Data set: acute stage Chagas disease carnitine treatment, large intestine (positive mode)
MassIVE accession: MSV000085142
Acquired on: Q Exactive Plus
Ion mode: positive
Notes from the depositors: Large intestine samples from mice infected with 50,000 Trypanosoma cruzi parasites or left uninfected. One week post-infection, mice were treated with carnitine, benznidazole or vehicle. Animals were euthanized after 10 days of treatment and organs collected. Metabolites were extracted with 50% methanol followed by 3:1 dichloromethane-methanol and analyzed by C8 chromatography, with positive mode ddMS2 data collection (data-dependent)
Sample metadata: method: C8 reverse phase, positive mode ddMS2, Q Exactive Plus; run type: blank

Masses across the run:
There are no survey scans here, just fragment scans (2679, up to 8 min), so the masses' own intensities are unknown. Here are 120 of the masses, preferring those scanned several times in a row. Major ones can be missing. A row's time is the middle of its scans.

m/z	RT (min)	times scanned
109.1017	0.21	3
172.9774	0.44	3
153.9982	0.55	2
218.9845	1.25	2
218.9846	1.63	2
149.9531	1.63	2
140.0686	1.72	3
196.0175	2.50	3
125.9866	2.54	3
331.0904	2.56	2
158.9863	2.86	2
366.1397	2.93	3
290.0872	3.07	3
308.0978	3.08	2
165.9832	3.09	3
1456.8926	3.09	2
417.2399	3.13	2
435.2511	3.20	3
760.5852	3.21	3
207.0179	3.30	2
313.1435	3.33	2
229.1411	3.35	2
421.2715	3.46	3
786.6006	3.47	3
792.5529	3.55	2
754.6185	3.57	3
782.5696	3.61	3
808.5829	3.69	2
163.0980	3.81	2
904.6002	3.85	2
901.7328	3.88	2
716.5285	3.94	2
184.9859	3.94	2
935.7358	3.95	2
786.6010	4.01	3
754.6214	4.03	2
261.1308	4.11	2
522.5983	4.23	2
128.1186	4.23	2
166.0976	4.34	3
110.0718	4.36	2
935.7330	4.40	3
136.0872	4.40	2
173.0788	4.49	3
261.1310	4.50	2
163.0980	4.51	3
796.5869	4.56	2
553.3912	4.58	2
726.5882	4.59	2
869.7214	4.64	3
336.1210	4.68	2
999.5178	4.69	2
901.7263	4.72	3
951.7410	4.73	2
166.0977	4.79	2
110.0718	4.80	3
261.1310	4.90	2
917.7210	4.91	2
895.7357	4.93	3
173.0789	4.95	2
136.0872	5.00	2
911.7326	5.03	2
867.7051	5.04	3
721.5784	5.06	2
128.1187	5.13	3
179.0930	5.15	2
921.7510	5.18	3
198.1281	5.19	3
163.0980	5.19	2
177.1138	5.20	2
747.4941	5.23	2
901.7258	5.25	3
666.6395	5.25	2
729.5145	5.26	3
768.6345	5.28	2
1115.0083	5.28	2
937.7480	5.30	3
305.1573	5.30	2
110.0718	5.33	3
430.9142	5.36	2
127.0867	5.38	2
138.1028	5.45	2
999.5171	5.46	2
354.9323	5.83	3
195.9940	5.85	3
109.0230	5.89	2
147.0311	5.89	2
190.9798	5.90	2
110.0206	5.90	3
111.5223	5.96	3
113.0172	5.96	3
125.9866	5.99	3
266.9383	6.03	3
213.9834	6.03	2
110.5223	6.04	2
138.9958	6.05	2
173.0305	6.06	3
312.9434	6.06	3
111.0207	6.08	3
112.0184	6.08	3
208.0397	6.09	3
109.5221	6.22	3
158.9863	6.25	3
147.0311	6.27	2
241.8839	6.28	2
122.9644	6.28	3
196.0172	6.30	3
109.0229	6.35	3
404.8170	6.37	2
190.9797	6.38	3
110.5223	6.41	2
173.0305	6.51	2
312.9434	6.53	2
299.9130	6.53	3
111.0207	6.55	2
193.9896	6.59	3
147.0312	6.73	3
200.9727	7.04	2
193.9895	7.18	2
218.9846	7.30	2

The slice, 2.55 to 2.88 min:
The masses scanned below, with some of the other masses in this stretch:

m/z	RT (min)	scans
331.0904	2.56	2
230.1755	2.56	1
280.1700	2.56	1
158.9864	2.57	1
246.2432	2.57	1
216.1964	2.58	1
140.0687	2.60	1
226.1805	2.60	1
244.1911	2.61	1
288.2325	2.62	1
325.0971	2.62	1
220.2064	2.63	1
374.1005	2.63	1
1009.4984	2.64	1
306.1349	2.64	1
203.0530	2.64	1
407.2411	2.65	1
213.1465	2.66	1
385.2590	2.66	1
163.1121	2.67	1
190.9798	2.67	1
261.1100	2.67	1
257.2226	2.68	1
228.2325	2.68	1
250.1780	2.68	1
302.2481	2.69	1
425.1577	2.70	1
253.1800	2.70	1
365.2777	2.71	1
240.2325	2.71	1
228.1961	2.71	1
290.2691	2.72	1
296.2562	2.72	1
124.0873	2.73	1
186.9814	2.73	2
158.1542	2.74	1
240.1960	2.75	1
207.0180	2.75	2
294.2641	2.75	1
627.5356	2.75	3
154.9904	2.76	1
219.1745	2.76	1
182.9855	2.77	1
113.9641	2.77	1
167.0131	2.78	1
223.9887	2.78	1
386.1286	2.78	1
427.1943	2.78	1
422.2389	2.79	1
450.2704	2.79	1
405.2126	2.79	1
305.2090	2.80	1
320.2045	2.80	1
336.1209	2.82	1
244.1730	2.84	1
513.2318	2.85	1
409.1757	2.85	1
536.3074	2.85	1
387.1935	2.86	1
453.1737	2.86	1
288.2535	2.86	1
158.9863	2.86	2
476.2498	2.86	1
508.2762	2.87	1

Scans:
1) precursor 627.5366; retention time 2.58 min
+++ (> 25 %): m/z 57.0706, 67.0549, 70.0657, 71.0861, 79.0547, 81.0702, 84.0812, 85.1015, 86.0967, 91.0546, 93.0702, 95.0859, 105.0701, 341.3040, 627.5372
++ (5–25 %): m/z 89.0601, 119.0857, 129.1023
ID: Small ions: 129.1023 C6H13N2O+, 119.0857 C9H11+, 105.0701 C8H9+, 95.0859 C7H11+, 93.0702 C7H9+, 91.0546 C7H7+, 89.0601 C4H9O2+, 86.0967 C5H12N+, 85.1015 C6H13+, 84.0812 C5H10N+, 81.0702 C6H9+, 79.0547 C6H7+, 71.0861 C5H11+, 70.0657 C4H8N+, 67.0549 C5H7+, 57.0706 C4H9+. No formula scored well. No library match.

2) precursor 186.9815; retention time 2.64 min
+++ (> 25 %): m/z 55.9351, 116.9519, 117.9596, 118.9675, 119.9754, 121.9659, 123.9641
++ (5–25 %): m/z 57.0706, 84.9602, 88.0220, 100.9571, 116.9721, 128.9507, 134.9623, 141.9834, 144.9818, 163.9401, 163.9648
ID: Reads as inorganic or metal-containing ion. Estimated probability 0.65.

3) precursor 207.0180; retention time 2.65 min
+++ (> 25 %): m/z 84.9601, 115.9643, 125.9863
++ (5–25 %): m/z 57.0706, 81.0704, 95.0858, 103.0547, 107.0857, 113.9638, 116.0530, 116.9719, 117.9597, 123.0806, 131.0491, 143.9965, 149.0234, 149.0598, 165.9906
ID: Reads as inorganic or metal-containing ion. Estimated probability 0.80.

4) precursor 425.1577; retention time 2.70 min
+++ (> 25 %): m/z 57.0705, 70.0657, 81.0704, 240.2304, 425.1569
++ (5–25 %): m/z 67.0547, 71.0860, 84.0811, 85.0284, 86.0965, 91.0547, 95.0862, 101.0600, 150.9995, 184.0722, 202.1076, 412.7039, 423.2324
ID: Small ions: 101.0600 C5H9O2+, 95.0862 C7H11+, 91.0547 C7H7+, 86.0965 C5H12N+, 85.0284 C4H5O2+, 84.0811 C5H10N+, 81.0704 C6H9+, 71.0860 C5H11+, 70.0657 C4H8N+, 67.0547 C5H7+, 57.0705 C4H9+. No formula scored well. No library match.

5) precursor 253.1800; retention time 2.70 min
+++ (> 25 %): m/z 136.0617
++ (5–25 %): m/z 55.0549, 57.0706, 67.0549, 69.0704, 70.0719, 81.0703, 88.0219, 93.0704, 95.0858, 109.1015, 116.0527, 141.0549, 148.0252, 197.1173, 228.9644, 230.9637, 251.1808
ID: Tentative composition C15H25O3+. Much of the strong signal is not assigned to this ion.

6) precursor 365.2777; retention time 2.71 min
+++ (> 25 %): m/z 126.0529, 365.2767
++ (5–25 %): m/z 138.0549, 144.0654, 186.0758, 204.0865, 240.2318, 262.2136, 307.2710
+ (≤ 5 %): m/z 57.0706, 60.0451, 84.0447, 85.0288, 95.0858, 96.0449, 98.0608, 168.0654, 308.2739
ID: [M+Na]+ of C19H38N2O3: Lauramidopropyl betaine, CCCCCCCCCCCC(=O)NCCC[N+](C)(C)CC(=O)[O-], or an isomer much like it. Estimated probability 0.91.
Annotated peaks: 365.2767 = C19H38N2NaO3+ precursor; 262.2136 = C15H29NNaO+; 240.2318 = C15H30NO+; 144.0654 = C6H10NO3+; 138.0549 = C7H8NO2+; 126.0529 = C4H9NNaO2+; 98.0608 = C5H8NO+; 96.0449 = C5H6NO+; 95.0858 = C7H11+; 85.0288 = C4H5O2+; 84.0447 = C4H6NO+; 60.0451 = C2H6NO+; 57.0706 = C4H9+

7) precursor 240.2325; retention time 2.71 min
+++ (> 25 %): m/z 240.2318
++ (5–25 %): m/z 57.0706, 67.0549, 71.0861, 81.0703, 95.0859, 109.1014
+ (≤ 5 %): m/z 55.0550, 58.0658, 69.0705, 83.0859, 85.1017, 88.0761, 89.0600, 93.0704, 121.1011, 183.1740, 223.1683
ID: The ion is C15H30NO+. Estimated probability 0.99.
Annotated peaks: 240.2318 = C15H30NO+ precursor; 183.1740 = C12H23O+ (C3H7N lost); 121.1011 = C9H13+; 109.1014 = C8H13+; 95.0859 = C7H11+; 93.0704 = C7H9+; 88.0761 = C4H10NO+; 85.1017 = C6H13+; 83.0859 = C6H11+; 81.0703 = C6H9+; 71.0861 = C5H11+; 69.0705 = C5H9+; 67.0549 = C5H7+; 58.0658 = C3H8N+; 57.0706 = C4H9+; 55.0550 = C4H7+

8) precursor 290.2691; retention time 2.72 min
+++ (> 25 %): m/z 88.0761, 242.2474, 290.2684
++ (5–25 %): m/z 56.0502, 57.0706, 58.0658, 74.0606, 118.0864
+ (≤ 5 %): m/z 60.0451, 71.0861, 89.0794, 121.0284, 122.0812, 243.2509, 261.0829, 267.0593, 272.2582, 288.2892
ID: The ion is C16H36NO3+. Estimated probability 0.99.
Annotated peaks: 290.2684 = C16H36NO3+ precursor; 272.2582 = C16H34NO2+ (H2O lost); 242.2474 = C15H32NO+ (CH4O2 lost); 122.0812 = C4H12NO3+; 118.0864 = C5H12NO2+; 88.0761 = C4H10NO+; 74.0606 = C3H8NO+; 71.0861 = C5H11+; 60.0451 = C2H6NO+; 58.0658 = C3H8N+; 57.0706 = C4H9+; 56.0502 = C3H6N+

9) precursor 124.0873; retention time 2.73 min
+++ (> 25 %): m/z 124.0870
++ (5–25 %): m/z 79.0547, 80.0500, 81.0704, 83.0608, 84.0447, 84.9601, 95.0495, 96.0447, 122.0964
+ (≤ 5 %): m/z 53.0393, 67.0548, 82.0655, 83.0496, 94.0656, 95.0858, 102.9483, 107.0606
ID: The ion is C6H10N3+.

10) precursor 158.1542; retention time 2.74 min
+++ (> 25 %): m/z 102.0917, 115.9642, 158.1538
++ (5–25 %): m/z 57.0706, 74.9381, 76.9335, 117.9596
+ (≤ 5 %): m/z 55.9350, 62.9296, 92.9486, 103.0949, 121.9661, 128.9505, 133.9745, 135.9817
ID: The ion is C9H20NO+. A better scan would help confirm this.

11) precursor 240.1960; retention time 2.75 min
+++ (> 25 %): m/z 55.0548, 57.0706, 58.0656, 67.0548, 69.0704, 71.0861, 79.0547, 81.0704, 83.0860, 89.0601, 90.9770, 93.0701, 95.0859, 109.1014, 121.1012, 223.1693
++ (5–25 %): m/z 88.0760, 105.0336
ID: The ion is C14H26NO2+. Estimated probability 1.00.
Annotated peaks: 223.1693 = C14H23O2+ (NH3 lost); 121.1012 = C9H13+; 109.1014 = C8H13+; 105.0336 = C7H5O+; 95.0859 = C7H11+; 93.0701 = C7H9+; 83.0860 = C6H11+; 81.0704 = C6H9+; 79.0547 = C6H7+; 71.0861 = C5H11+; 69.0704 = C5H9+; 67.0548 = C5H7+; 57.0706 = C4H9+; 55.0548 = C4H7+

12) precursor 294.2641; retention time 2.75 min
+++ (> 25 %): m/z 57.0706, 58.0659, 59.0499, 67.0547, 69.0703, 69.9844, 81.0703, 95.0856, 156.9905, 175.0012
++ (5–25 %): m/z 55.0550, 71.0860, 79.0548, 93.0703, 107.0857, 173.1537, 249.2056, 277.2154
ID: The ion is C15H36NO4+. Estimated probability 0.94.
Annotated peaks: 249.2056 = C13H29O4+ (C2H7N lost); 107.0857 = C8H11+; 95.0856 = C7H11+; 93.0703 = C7H9+; 81.0703 = C6H9+; 79.0548 = C6H7+; 71.0860 = C5H11+; 69.0703 = C5H9+; 67.0547 = C5H7+; 59.0499 = C3H7O+; 57.0706 = C4H9+; 55.0550 = C4H7+

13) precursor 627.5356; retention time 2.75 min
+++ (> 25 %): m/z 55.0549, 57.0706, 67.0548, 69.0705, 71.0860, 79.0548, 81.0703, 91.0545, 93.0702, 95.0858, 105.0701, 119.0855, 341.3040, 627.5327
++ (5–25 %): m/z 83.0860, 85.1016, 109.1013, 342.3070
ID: Small ions: 119.0855 C9H11+, 109.1013 C8H13+, 105.0701 C8H9+, 95.0858 C7H11+, 93.0702 C7H9+, 91.0545 C7H7+, 85.1016 C6H13+, 83.0860 C6H11+, 81.0703 C6H9+, 79.0548 C6H7+, 71.0860 C5H11+, 69.0705 C5H9+, 67.0548 C5H7+, 57.0706 C4H9+, 55.0549 C4H7+. No formula scored well. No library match.

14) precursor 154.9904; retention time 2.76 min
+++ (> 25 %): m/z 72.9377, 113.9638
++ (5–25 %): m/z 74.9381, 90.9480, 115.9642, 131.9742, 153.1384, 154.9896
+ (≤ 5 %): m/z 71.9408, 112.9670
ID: Reads as inorganic or metal-containing ion. Estimated probability 0.80.

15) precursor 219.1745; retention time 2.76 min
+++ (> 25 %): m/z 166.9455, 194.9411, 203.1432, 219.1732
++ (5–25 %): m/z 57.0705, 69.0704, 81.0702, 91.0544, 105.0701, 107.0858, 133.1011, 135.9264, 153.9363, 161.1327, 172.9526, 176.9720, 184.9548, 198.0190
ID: Small ions: 161.1327 C12H17+, 133.1011 C10H13+, 107.0858 C8H11+, 105.0701 C8H9+, 91.0544 C7H7+, 81.0702 C6H9+, 69.0704 C5H9+, 57.0705 C4H9+. No formula scored well. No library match.

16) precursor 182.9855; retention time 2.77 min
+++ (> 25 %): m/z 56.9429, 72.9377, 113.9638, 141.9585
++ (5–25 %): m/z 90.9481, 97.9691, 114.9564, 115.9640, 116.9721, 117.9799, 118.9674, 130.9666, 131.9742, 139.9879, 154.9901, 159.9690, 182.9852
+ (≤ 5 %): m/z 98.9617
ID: Reads as inorganic or metal-containing ion. Estimated probability 0.80.

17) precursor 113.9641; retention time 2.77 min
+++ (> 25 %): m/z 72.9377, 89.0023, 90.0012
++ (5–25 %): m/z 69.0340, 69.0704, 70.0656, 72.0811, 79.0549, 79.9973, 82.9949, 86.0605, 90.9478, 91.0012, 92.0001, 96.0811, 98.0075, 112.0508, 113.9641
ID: Reads as inorganic or metal-containing ion. A better scan would help confirm this. Estimated probability 0.77.

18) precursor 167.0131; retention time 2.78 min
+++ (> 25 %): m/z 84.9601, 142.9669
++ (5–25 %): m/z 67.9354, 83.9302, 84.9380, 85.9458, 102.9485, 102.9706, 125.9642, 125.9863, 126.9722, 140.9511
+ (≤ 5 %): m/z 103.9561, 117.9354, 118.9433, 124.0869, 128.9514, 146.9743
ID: Reads as inorganic or metal-containing ion. Estimated probability 0.80.

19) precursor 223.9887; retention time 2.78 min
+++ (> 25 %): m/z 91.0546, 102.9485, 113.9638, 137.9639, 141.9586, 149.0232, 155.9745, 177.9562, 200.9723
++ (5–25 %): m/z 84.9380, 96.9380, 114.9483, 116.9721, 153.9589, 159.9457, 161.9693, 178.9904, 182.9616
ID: Reads as inorganic or metal-containing ion. Estimated probability 0.65.

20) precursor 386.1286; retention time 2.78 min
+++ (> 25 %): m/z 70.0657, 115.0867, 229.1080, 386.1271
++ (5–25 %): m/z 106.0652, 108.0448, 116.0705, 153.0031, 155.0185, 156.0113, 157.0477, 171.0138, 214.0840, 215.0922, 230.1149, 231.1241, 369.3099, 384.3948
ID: C18H20N5O3S+; most likely C18H19N5O3S as [M+H]+. No structure assigned. Estimated probability 0.79.
Annotated peaks: 386.1271 = C18H20N5O3S+ precursor; 231.1241 = C12H15N4O+; 229.1080 = C12H13N4O+; 156.0113 = C6H6NO2S+; 116.0705 = C5H10NO2+; 115.0867 = C5H11N2O+; 108.0448 = C6H6NO+; 106.0652 = C7H8N+; 70.0657 = C4H8N+

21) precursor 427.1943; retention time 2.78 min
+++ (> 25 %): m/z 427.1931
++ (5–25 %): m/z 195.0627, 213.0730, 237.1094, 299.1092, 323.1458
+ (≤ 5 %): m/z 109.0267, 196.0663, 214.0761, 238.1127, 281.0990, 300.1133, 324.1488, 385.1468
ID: C19H32NaO9+; most likely C19H32O9 as [M+Na]+. No structure assigned. Estimated probability 0.96.
Candidates for C19H32O9 [M+Na]+, with the chance of each: 20% CC(O)CC(=O)OC(C)CC(=O)OC(C)CC(=O)OC(C)CC(=O)OC(C)C (in silico); 80% not listed
Annotated peaks: 427.1931 = C19H32NaO9+ precursor; 385.1468 = C16H26NaO9+ (C3H6 lost); 323.1458 = C15H24NaO6+; 281.0990 = C12H18NaO6+; 237.1094 = C11H18NaO4+; 213.0730 = C8H14NaO5+; 195.0627 = C8H12NaO4+; 109.0267 = C4H6NaO2+

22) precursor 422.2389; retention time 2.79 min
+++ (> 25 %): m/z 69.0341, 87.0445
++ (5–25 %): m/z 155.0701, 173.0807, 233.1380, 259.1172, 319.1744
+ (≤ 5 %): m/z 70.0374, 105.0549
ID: Appears at about the same time as scan 21, and together they fit one molecule, C19H32O9, as [M+Na]+ there and [M+NH4]+ here. That would make the ion C19H36NO9+.
Annotated peaks: 259.1172 = C12H19O6+; 233.1380 = C11H21O5+; 173.0807 = C8H13O4+; 155.0701 = C8H11O3+; 87.0445 = C4H7O2+; 69.0341 = C4H5O+

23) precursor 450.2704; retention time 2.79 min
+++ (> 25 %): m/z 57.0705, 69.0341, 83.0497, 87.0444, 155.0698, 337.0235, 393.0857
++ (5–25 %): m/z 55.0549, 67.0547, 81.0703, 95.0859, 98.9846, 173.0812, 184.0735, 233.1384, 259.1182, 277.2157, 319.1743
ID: Small ions: 95.0859 C7H11+, 87.0444 C4H7O2+, 83.0497 C5H7O+, 81.0703 C6H9+, 69.0341 C4H5O+, 67.0547 C5H7+, 57.0705 C4H9+, 55.0549 C4H7+. No formula scored well. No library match.

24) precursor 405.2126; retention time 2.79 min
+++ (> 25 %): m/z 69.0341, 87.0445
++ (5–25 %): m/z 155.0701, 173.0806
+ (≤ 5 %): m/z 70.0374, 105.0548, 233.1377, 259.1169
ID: Comes out with scan 21, and together they fit one molecule, C19H32O9, as [M+Na]+ there and [M+H]+ here. That would make the ion C19H33O9+.
Candidates for C19H32O9 [M+H]+, with the chance of each: 20% CC(O)CC(=O)OC(C)CC(=O)OC(C)CC(=O)OC(C)CC(=O)OC(C)C (in silico); 80% not listed
Annotated peaks: 173.0806 = C8H13O4+; 155.0701 = C8H11O3+; 87.0445 = C4H7O2+; 69.0341 = C4H5O+

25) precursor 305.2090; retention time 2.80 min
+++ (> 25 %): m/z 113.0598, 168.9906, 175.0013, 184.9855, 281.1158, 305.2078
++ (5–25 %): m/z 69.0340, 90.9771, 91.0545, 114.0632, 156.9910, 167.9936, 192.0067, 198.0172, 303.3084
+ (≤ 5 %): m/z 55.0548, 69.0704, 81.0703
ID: Small ions: 113.0598 C6H9O2+, 91.0545 C7H7+, 69.0340 C4H5O+. No formula scored well. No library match.

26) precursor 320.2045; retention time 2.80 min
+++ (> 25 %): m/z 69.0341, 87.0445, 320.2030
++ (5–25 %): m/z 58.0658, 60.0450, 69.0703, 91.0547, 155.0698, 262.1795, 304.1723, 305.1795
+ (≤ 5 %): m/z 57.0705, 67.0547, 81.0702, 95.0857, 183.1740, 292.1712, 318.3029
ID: Small ions: 95.0857 C7H11+, 91.0547 C7H7+, 87.0445 C4H7O2+, 81.0702 C6H9+, 69.0703 C5H9+, 69.0341 C4H5O+, 67.0547 C5H7+, 60.0450 C2H6NO+, 58.0658 C3H8N+, 57.0705 C4H9+. No formula scored well. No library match.

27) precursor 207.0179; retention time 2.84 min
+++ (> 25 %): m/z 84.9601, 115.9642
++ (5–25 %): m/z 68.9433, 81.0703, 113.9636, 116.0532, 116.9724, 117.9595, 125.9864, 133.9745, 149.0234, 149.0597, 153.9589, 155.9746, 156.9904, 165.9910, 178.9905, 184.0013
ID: Reads as inorganic or metal-containing ion. Estimated probability 0.80.

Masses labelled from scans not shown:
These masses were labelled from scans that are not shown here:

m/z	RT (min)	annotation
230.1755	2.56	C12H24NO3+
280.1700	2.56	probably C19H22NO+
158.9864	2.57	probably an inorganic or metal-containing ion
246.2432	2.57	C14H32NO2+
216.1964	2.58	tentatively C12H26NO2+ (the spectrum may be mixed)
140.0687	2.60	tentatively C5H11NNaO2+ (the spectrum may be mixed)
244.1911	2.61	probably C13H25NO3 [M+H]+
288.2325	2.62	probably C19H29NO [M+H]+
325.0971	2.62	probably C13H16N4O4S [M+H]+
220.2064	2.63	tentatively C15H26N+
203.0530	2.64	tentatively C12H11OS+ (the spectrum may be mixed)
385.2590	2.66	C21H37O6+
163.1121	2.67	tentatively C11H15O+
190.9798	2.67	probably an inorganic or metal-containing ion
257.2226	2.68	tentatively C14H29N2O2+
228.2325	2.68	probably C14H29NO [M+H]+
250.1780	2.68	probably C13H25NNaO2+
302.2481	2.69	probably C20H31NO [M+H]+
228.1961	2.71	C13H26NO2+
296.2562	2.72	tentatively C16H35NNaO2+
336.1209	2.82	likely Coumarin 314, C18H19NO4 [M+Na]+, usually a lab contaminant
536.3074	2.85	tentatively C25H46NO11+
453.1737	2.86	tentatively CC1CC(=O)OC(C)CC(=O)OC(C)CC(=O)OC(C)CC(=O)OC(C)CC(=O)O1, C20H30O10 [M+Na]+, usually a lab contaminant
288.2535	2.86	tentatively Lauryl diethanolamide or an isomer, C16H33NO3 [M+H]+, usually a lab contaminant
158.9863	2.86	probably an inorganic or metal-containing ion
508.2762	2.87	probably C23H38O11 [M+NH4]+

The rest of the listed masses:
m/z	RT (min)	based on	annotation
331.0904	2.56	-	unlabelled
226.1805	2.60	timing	probably [M+H-H2O]+ of the molecule that gives 244.1911 (C13H25NO3)
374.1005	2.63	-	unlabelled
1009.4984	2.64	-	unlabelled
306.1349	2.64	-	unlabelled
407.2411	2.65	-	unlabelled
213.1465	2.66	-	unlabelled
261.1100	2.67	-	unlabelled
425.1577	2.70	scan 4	unlabelled
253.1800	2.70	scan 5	tentatively C15H25O3+ (the spectrum may be mixed)
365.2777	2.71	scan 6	Lauramidopropyl betaine or an isomer, C19H38N2O3 [M+Na]+, usually a lab contaminant
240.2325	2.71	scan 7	C15H30NO+
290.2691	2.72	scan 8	C16H36NO3+
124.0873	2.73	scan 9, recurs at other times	probably C6H10N3+ (perhaps background, or a peak's tail)
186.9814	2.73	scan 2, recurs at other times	probably an inorganic or metal-containing ion (perhaps background, or a peak's tail)
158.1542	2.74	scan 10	probably C9H20NO+
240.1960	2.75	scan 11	C14H26NO2+
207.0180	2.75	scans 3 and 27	probably an inorganic or metal-containing ion
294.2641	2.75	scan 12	C15H36NO4+
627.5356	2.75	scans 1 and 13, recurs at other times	unlabelled (perhaps background, or a peak's tail)
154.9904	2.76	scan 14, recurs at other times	probably an inorganic or metal-containing ion (perhaps background, or a peak's tail)
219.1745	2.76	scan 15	unlabelled
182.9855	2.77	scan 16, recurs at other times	probably an inorganic or metal-containing ion (perhaps background, or a peak's tail)
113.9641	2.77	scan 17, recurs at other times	probably an inorganic or metal-containing ion (perhaps background, or a peak's tail)
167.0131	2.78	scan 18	probably an inorganic or metal-containing ion
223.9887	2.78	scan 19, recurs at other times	probably an inorganic or metal-containing ion (perhaps background, or a peak's tail)
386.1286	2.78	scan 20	probably C18H19N5O3S [M+H]+
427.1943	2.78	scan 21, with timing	probably [M+Na]+ of the molecule that gives 405.2126 (C19H32O9)
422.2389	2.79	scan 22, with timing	probably [M+NH4]+ of the molecule that gives 405.2126 (C19H32O9)
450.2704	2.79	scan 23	unlabelled
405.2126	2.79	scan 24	probably C19H32O9 [M+H]+
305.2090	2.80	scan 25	unlabelled
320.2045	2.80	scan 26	unlabelled
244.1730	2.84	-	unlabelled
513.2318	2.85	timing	probably [M+Na]+ of the molecule that gives 508.2762 (C23H38O11)
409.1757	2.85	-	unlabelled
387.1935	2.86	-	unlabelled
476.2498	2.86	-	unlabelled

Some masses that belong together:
- At 2.61 min, 2 masses probably come from one molecule, C13H25NO3: 244.1911 [M+H]+ and 226.1805 [M+H-H2O]+.
- At 2.79 min, 3 masses probably come from one molecule, C19H32O9: 405.2126 [M+H]+, 427.1943 [M+Na]+ and 422.2389 [M+NH4]+.
- At 2.87 min, 2 masses probably come from one molecule, C23H38O11: 508.2762 [M+NH4]+ and 513.2318 [M+Na]+.